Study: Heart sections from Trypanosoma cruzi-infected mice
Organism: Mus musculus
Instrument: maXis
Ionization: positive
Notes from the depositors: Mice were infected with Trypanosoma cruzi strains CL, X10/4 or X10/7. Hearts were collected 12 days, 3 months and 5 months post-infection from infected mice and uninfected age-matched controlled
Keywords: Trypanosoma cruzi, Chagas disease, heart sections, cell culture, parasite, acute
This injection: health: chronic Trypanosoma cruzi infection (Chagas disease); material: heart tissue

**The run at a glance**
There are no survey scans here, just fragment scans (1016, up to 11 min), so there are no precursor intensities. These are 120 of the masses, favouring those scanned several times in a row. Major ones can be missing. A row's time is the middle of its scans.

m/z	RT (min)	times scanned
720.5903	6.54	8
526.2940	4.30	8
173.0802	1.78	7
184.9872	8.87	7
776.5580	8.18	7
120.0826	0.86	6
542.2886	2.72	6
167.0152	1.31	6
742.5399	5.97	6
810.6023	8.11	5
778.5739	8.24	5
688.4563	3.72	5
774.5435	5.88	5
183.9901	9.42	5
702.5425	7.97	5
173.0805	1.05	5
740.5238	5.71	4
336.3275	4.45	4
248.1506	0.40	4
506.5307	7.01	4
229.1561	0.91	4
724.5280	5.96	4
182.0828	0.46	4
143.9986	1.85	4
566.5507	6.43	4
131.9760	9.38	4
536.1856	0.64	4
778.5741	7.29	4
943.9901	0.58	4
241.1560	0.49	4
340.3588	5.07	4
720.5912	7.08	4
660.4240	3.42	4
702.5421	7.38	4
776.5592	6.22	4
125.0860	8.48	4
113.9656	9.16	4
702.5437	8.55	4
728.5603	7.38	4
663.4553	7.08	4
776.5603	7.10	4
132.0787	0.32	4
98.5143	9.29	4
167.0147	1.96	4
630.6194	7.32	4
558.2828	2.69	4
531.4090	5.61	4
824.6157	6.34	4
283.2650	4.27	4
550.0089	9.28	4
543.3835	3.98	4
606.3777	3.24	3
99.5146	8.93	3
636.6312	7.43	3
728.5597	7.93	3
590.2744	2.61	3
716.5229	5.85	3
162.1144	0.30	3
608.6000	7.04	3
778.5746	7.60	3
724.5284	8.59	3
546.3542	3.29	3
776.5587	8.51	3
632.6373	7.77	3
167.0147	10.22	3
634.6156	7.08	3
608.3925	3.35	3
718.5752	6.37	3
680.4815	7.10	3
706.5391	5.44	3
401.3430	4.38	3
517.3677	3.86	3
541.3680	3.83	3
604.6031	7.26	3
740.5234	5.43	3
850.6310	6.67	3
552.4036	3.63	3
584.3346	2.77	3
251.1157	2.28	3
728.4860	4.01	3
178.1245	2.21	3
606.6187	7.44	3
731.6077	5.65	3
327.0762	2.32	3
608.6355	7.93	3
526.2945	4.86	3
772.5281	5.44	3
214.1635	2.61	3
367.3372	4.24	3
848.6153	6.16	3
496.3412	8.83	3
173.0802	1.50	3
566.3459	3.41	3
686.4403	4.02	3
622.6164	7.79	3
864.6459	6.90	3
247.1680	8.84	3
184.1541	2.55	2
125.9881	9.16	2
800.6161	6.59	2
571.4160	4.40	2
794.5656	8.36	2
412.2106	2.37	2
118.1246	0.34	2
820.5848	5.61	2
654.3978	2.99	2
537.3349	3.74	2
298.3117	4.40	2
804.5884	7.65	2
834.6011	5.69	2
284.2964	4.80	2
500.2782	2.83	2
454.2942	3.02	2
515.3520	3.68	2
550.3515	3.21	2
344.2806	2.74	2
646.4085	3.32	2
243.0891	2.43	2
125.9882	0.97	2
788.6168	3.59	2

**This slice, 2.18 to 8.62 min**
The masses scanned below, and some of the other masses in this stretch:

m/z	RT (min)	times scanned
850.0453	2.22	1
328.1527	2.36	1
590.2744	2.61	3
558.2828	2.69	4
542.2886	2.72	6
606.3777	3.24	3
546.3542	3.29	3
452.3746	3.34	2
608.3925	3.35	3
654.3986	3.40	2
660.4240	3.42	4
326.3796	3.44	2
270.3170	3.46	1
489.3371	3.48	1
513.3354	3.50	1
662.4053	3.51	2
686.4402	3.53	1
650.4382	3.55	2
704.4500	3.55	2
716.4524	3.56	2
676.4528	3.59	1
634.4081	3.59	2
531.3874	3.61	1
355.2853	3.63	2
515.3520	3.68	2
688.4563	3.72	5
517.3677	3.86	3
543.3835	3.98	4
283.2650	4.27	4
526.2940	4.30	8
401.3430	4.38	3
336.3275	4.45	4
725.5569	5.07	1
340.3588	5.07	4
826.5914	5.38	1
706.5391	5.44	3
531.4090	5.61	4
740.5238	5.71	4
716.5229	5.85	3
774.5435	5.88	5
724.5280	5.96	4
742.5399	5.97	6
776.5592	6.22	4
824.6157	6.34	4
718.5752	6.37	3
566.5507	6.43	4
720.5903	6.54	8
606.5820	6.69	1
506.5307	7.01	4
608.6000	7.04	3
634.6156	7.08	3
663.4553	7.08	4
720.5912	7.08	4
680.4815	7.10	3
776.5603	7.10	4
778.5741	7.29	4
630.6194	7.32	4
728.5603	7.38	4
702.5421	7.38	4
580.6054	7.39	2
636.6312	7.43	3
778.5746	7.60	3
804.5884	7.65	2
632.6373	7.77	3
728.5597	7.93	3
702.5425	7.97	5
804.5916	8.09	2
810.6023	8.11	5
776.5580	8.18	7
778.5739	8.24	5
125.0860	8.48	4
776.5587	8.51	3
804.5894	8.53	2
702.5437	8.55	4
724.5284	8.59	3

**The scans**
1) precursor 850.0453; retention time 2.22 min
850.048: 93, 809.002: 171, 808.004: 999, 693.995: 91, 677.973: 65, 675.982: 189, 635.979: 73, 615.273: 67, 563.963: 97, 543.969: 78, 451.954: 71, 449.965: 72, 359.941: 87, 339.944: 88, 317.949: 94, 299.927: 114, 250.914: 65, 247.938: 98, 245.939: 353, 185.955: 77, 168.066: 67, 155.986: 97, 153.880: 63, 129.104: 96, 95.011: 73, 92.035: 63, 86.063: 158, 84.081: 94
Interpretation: Neutral losses: C3H6 to 808.004. By mass alone: 84.081 C5H10N+.

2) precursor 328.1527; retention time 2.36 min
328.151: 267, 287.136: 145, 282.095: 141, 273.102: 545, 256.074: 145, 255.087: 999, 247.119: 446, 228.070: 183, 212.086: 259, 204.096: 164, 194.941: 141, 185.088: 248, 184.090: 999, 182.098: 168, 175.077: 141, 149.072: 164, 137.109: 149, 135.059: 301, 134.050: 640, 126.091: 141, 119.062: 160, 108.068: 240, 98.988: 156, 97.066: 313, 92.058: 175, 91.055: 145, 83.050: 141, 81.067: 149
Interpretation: Tentative composition C12H27NO7P+. This spectrum alone may not be enough to confirm it.

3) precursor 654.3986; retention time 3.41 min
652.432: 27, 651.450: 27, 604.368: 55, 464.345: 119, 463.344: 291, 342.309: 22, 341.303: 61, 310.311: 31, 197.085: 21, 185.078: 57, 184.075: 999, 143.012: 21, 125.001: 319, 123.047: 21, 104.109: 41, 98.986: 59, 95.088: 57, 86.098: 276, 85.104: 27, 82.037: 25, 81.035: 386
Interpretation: Tentative composition C31H61NO11P+. This ion alone may not settle the call. Estimated probability 0.78.
Peak assignments: 463.344: C28H47O5+

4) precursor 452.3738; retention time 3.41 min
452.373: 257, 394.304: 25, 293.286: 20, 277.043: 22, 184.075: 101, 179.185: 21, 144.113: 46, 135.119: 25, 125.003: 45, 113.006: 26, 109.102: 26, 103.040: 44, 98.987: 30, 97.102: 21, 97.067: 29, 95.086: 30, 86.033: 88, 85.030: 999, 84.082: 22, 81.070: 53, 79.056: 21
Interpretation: Ion formula C27H50NO4+; adduct and structure open. A better scan would help confirm this. Some main peaks are unassigned, so the spectrum may be mixed.

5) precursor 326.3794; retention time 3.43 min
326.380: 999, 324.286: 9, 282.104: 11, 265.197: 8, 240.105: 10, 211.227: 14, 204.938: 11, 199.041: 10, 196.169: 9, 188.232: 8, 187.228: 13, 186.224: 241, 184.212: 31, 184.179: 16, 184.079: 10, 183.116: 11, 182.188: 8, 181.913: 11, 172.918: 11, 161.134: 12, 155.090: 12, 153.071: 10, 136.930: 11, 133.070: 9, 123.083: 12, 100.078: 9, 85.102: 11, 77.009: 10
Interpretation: [M]+ of C22H48N; a weak lead is Didecyl-dimethylammonium, CCCCCCCCCC[N+](C)(C)CCCCCCCCCC or something close to it. Estimated probability 0.56. Class: Organonitrogen compounds.
Peak assignments: 85.102: C6H13+; 186.224: C12H28N+ (loss of C10H20); 326.380: C22H48N+ precursor

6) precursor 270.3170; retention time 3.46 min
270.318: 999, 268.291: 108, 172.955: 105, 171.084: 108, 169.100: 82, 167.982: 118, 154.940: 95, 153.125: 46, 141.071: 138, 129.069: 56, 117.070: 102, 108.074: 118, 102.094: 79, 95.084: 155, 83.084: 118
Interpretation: Tentative composition C18H40N+. A better scan would help confirm this.

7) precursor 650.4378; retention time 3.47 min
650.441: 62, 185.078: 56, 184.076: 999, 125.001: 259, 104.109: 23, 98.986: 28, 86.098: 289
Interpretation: Probably PC 25:1;O, C33H65NO9P, as [M]+. Estimated probability 0.70.

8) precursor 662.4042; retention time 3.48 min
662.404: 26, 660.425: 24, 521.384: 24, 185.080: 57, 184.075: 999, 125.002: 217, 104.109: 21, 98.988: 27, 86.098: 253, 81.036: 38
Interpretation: Tentative composition C33H61NO10P+.

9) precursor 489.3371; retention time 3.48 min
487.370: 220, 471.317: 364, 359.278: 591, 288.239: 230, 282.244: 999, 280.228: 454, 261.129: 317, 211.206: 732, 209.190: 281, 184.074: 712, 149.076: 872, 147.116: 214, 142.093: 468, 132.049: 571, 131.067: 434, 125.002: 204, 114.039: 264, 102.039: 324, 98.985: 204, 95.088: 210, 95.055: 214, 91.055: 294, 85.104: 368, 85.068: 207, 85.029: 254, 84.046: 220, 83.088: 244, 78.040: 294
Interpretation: By mass alone: 91.055 C7H7+, 85.029 C4H5O2+, 84.046 C4H6NO+.

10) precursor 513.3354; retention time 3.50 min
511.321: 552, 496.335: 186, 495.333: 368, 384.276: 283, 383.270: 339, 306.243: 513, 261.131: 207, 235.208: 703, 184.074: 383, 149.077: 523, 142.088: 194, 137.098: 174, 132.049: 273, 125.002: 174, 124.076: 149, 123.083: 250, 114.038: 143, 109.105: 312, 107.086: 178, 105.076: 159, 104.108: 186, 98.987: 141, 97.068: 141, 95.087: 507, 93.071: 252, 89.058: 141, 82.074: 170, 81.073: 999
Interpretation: By mass alone: 142.088 C7H12NO2+, 137.098 C9H13O+, 107.086 C8H11+, 104.108 C5H14NO+, 93.071 C7H9+.

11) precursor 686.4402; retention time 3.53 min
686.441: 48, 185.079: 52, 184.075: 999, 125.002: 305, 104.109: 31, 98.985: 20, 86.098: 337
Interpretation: Tentative composition C36H65NO9P+. Estimated probability 0.63. Class: Glycerophospholipids.

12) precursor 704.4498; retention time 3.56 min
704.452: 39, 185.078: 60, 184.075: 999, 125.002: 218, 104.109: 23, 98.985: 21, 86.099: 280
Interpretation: Tentatively the lipid PC 28:3;O2 (C36H66NO10P, [M+H]+). Estimated probability 0.66.

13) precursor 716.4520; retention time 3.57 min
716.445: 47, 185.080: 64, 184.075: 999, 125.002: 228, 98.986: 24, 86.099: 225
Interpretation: Tentative composition C35H68NNaO10P+. This ion alone may not settle the call. Estimated probability 0.89.

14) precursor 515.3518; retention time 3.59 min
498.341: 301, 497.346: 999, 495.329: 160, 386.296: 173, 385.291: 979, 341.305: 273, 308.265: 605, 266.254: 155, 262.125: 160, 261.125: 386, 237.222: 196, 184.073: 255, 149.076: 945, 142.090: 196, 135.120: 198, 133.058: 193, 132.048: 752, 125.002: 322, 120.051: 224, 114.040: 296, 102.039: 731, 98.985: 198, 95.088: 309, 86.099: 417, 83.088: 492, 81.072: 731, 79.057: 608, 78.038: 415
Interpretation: Neutral losses: H2O to 497.346.

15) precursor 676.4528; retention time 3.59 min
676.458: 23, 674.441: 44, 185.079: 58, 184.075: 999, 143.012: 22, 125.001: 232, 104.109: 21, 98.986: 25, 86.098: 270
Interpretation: Tentative composition C35H67NO9P+.

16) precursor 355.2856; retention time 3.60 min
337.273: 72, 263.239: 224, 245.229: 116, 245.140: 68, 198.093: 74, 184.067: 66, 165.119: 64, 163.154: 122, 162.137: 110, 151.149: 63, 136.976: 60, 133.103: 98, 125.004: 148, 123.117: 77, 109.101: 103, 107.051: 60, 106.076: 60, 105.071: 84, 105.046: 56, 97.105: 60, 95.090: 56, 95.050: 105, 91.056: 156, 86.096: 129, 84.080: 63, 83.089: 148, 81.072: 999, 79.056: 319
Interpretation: By mass alone: 151.149 C11H19+, 133.103 C10H13+, 123.117 C9H15+, 105.071 C8H9+, 86.096 C5H12N+, 84.080 C5H10N+.

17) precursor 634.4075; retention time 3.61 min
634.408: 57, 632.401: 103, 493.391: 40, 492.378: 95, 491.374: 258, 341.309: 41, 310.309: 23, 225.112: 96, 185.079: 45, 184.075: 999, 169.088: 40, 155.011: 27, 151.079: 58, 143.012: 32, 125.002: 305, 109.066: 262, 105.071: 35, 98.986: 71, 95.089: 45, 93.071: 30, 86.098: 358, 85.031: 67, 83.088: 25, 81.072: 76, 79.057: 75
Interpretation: Tentatively the lipid PC 24:2;O (C32H60NO9P, [M+H]+). Estimated probability 0.89.
Peak assignments: 109.066: C7H9O+; 184.075: C5H15NO4P+; 225.112: C12H17O4+; 491.374: C30H51O5+; 493.391: C30H53O5+ (loss of C2H8NO4P)

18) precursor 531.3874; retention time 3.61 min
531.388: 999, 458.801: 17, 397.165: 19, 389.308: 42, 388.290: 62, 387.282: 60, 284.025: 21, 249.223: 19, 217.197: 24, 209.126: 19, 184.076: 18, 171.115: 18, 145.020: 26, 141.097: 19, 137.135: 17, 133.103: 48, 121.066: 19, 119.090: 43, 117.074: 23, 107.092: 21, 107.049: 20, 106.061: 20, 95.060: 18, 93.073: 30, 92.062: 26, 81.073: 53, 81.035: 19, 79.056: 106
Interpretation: Not annotated.

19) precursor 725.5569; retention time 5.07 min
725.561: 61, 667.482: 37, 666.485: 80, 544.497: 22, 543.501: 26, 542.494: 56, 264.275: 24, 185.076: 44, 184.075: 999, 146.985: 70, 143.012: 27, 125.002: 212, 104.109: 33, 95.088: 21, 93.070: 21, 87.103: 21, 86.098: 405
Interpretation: Probably SM 36:4;O2, C41H77N2O6P, as [M+H]+. Estimated probability 0.87.
Peak assignments: 146.985: C4H4O4P+; 184.075: C5H15NO4P+; 542.494: C36H64NO2+ (loss of C5H14NO4P); 666.485: C38H69NO6P+ (loss of C3H9N); 725.561: C41H78N2O6P+ precursor

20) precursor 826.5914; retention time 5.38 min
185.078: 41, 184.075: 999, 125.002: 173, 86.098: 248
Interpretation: Probably PC 38:4;O, C46H84NO9P, as [M+H]+. A better scan would help confirm this. Estimated probability 0.71.

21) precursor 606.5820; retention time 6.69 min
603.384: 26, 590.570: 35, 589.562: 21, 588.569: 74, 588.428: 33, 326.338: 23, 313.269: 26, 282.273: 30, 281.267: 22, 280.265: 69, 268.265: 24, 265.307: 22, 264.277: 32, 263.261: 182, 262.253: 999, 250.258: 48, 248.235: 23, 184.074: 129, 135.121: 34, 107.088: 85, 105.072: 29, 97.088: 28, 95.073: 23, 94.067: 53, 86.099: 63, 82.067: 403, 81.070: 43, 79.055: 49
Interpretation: Tentatively the lipid Cer 39:2;O2 (C39H75NO3, [M+H]+). Estimated probability 0.60.
Peak assignments: 79.055: C6H7+; 81.070: C6H9+; 94.067: C6H8N+; 262.253: C18H32N+; 280.265: C18H34NO+

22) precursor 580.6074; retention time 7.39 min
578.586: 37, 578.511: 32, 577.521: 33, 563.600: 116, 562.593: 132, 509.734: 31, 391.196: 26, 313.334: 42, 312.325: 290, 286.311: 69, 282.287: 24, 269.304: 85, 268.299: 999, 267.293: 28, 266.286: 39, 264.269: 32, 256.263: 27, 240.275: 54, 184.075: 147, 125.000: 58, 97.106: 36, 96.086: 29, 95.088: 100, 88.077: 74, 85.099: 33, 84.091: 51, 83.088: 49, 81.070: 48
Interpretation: Ion C38H78NO2+, likely [M+H]+ of C38H77NO2; structure open. Estimated probability 0.83.
Peak assignments: 81.070: C6H9+; 268.299: C18H38N+; 286.311: C18H40NO+; 312.325: C20H42NO+; 562.593: C38H76NO+ (loss of H2O)
Possible structures for C38H77NO2 [M+H]+ (probability): N-[(2S,3R)-3-hydroxyoctadecan-2-yl]icosanamide, CCCCCCCCCCCCCCCCCCCC(=O)NC(C)C(O)CCCCCCCCCCCCCCC 8%; N-(1-hydroxyoctadecan-2-yl)icosanamide, CCCCCCCCCCCCCCCCCCCC(=O)NC(CO)CCCCCCCCCCCCCCCC 5%; not listed 87%

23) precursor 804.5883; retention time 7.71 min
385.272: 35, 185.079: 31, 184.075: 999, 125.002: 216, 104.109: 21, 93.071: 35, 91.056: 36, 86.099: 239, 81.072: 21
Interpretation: Tentative composition C47H83NO7P+. Estimated probability 0.58.

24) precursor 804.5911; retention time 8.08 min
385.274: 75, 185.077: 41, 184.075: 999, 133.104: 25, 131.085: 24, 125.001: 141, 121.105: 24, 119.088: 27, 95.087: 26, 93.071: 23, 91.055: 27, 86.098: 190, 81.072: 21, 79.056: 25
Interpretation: Tentative composition C47H83NO7P+. Estimated probability 0.58.
Peak assignments: 184.075: C5H15NO4P+

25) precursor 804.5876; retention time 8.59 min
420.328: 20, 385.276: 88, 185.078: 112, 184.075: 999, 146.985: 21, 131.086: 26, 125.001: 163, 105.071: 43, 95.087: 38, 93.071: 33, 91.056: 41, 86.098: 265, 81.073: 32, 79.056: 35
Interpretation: Tentative composition C47H83NO7P+.
Peak assignments: 105.071: C8H9+; 385.276: C25H37O3+

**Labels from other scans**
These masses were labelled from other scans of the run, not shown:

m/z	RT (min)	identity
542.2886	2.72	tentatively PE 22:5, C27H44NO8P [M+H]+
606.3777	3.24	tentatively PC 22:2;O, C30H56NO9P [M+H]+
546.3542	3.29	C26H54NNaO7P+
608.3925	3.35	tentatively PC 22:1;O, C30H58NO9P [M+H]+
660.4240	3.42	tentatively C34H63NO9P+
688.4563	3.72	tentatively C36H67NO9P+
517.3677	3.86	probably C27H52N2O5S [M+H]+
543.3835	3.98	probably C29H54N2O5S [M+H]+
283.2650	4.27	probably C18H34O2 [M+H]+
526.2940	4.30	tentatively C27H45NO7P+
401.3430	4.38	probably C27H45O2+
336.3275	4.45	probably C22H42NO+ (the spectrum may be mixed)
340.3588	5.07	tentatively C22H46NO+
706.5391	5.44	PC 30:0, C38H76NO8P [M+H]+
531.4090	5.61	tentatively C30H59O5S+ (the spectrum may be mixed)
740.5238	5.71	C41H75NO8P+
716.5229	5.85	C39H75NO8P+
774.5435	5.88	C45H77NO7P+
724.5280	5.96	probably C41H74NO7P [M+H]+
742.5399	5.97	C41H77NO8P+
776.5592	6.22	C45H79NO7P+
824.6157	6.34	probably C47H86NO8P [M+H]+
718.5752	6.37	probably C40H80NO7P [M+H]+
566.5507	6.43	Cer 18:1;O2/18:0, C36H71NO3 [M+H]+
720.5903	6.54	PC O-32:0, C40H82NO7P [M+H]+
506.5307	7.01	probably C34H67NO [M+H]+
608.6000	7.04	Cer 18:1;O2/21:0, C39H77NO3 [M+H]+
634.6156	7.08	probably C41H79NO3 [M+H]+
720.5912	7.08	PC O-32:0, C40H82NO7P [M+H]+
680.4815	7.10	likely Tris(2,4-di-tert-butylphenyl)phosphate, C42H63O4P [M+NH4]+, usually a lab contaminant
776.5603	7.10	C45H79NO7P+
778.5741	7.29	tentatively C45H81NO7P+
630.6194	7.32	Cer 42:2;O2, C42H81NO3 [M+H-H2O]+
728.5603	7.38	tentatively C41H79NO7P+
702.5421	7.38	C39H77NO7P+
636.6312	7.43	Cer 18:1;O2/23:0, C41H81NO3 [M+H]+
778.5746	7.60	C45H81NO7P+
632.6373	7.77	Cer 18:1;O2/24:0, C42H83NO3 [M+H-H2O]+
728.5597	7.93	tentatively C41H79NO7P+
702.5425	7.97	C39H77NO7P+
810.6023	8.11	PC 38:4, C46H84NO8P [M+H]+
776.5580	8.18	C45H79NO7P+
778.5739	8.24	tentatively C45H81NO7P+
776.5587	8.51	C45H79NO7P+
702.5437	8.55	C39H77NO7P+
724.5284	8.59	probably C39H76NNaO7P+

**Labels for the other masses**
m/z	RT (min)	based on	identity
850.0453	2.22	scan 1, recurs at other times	unassigned (perhaps background, or a peak's tail)
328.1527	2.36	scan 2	tentatively C12H27NO7P+
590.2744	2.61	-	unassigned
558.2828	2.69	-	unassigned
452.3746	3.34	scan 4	probably C27H50NO4+ (the spectrum may be mixed)
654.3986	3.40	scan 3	tentatively C31H61NO11P+
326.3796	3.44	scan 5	tentatively Didecyl-dimethylammonium or an isomer, C22H48N [M]+, usually a lab contaminant
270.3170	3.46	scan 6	tentatively C18H40N+
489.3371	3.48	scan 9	unassigned
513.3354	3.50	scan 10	unassigned
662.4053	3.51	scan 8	tentatively C33H61NO10P+
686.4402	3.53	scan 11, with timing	probably [M+H-H2O]+ of the molecule that gives 704.4500 (tentatively PC 28:3;O2)
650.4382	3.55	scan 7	likely PC 25:1;O, C33H65NO9P [M]+
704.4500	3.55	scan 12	tentatively PC 28:3;O2, C36H66NO10P [M+H]+
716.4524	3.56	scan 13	tentatively C35H68NNaO10P+
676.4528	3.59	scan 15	tentatively C35H67NO9P+
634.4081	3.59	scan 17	tentatively PC 24:2;O, C32H60NO9P [M+H]+
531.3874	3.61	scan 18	unassigned
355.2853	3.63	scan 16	unassigned
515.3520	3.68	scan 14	unassigned
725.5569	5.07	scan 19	likely SM 36:4;O2, C41H77N2O6P [M+H]+
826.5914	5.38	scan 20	likely PC 38:4;O, C46H84NO9P [M+H]+
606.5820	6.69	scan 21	tentatively Cer 39:2;O2, C39H75NO3 [M+H]+
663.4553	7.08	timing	probably [M+H]+ of the molecule that gives 680.4815 (likely Tris(2,4-di-tert-butylphenyl)phosphate), usually a lab contaminant
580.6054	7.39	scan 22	probably C38H77NO2 [M+H]+
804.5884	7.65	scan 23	tentatively C47H83NO7P+
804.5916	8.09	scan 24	tentatively C47H83NO7P+
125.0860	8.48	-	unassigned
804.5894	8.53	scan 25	tentatively C47H83NO7P+

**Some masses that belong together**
- At 3.55 min, 2 masses probably come from one molecule, tentatively PC 28:3;O2 (C36H66NO10P): 704.4500 [M+H]+ and 686.4402 [M+H-H2O]+.
- At 7.10 min, 2 masses probably come from one molecule, likely Tris(2,4-di-tert-butylphenyl)phosphate (C42H63O4P), usually a lab contaminant: 680.4815 [M+NH4]+ and 663.4553 [M+H]+.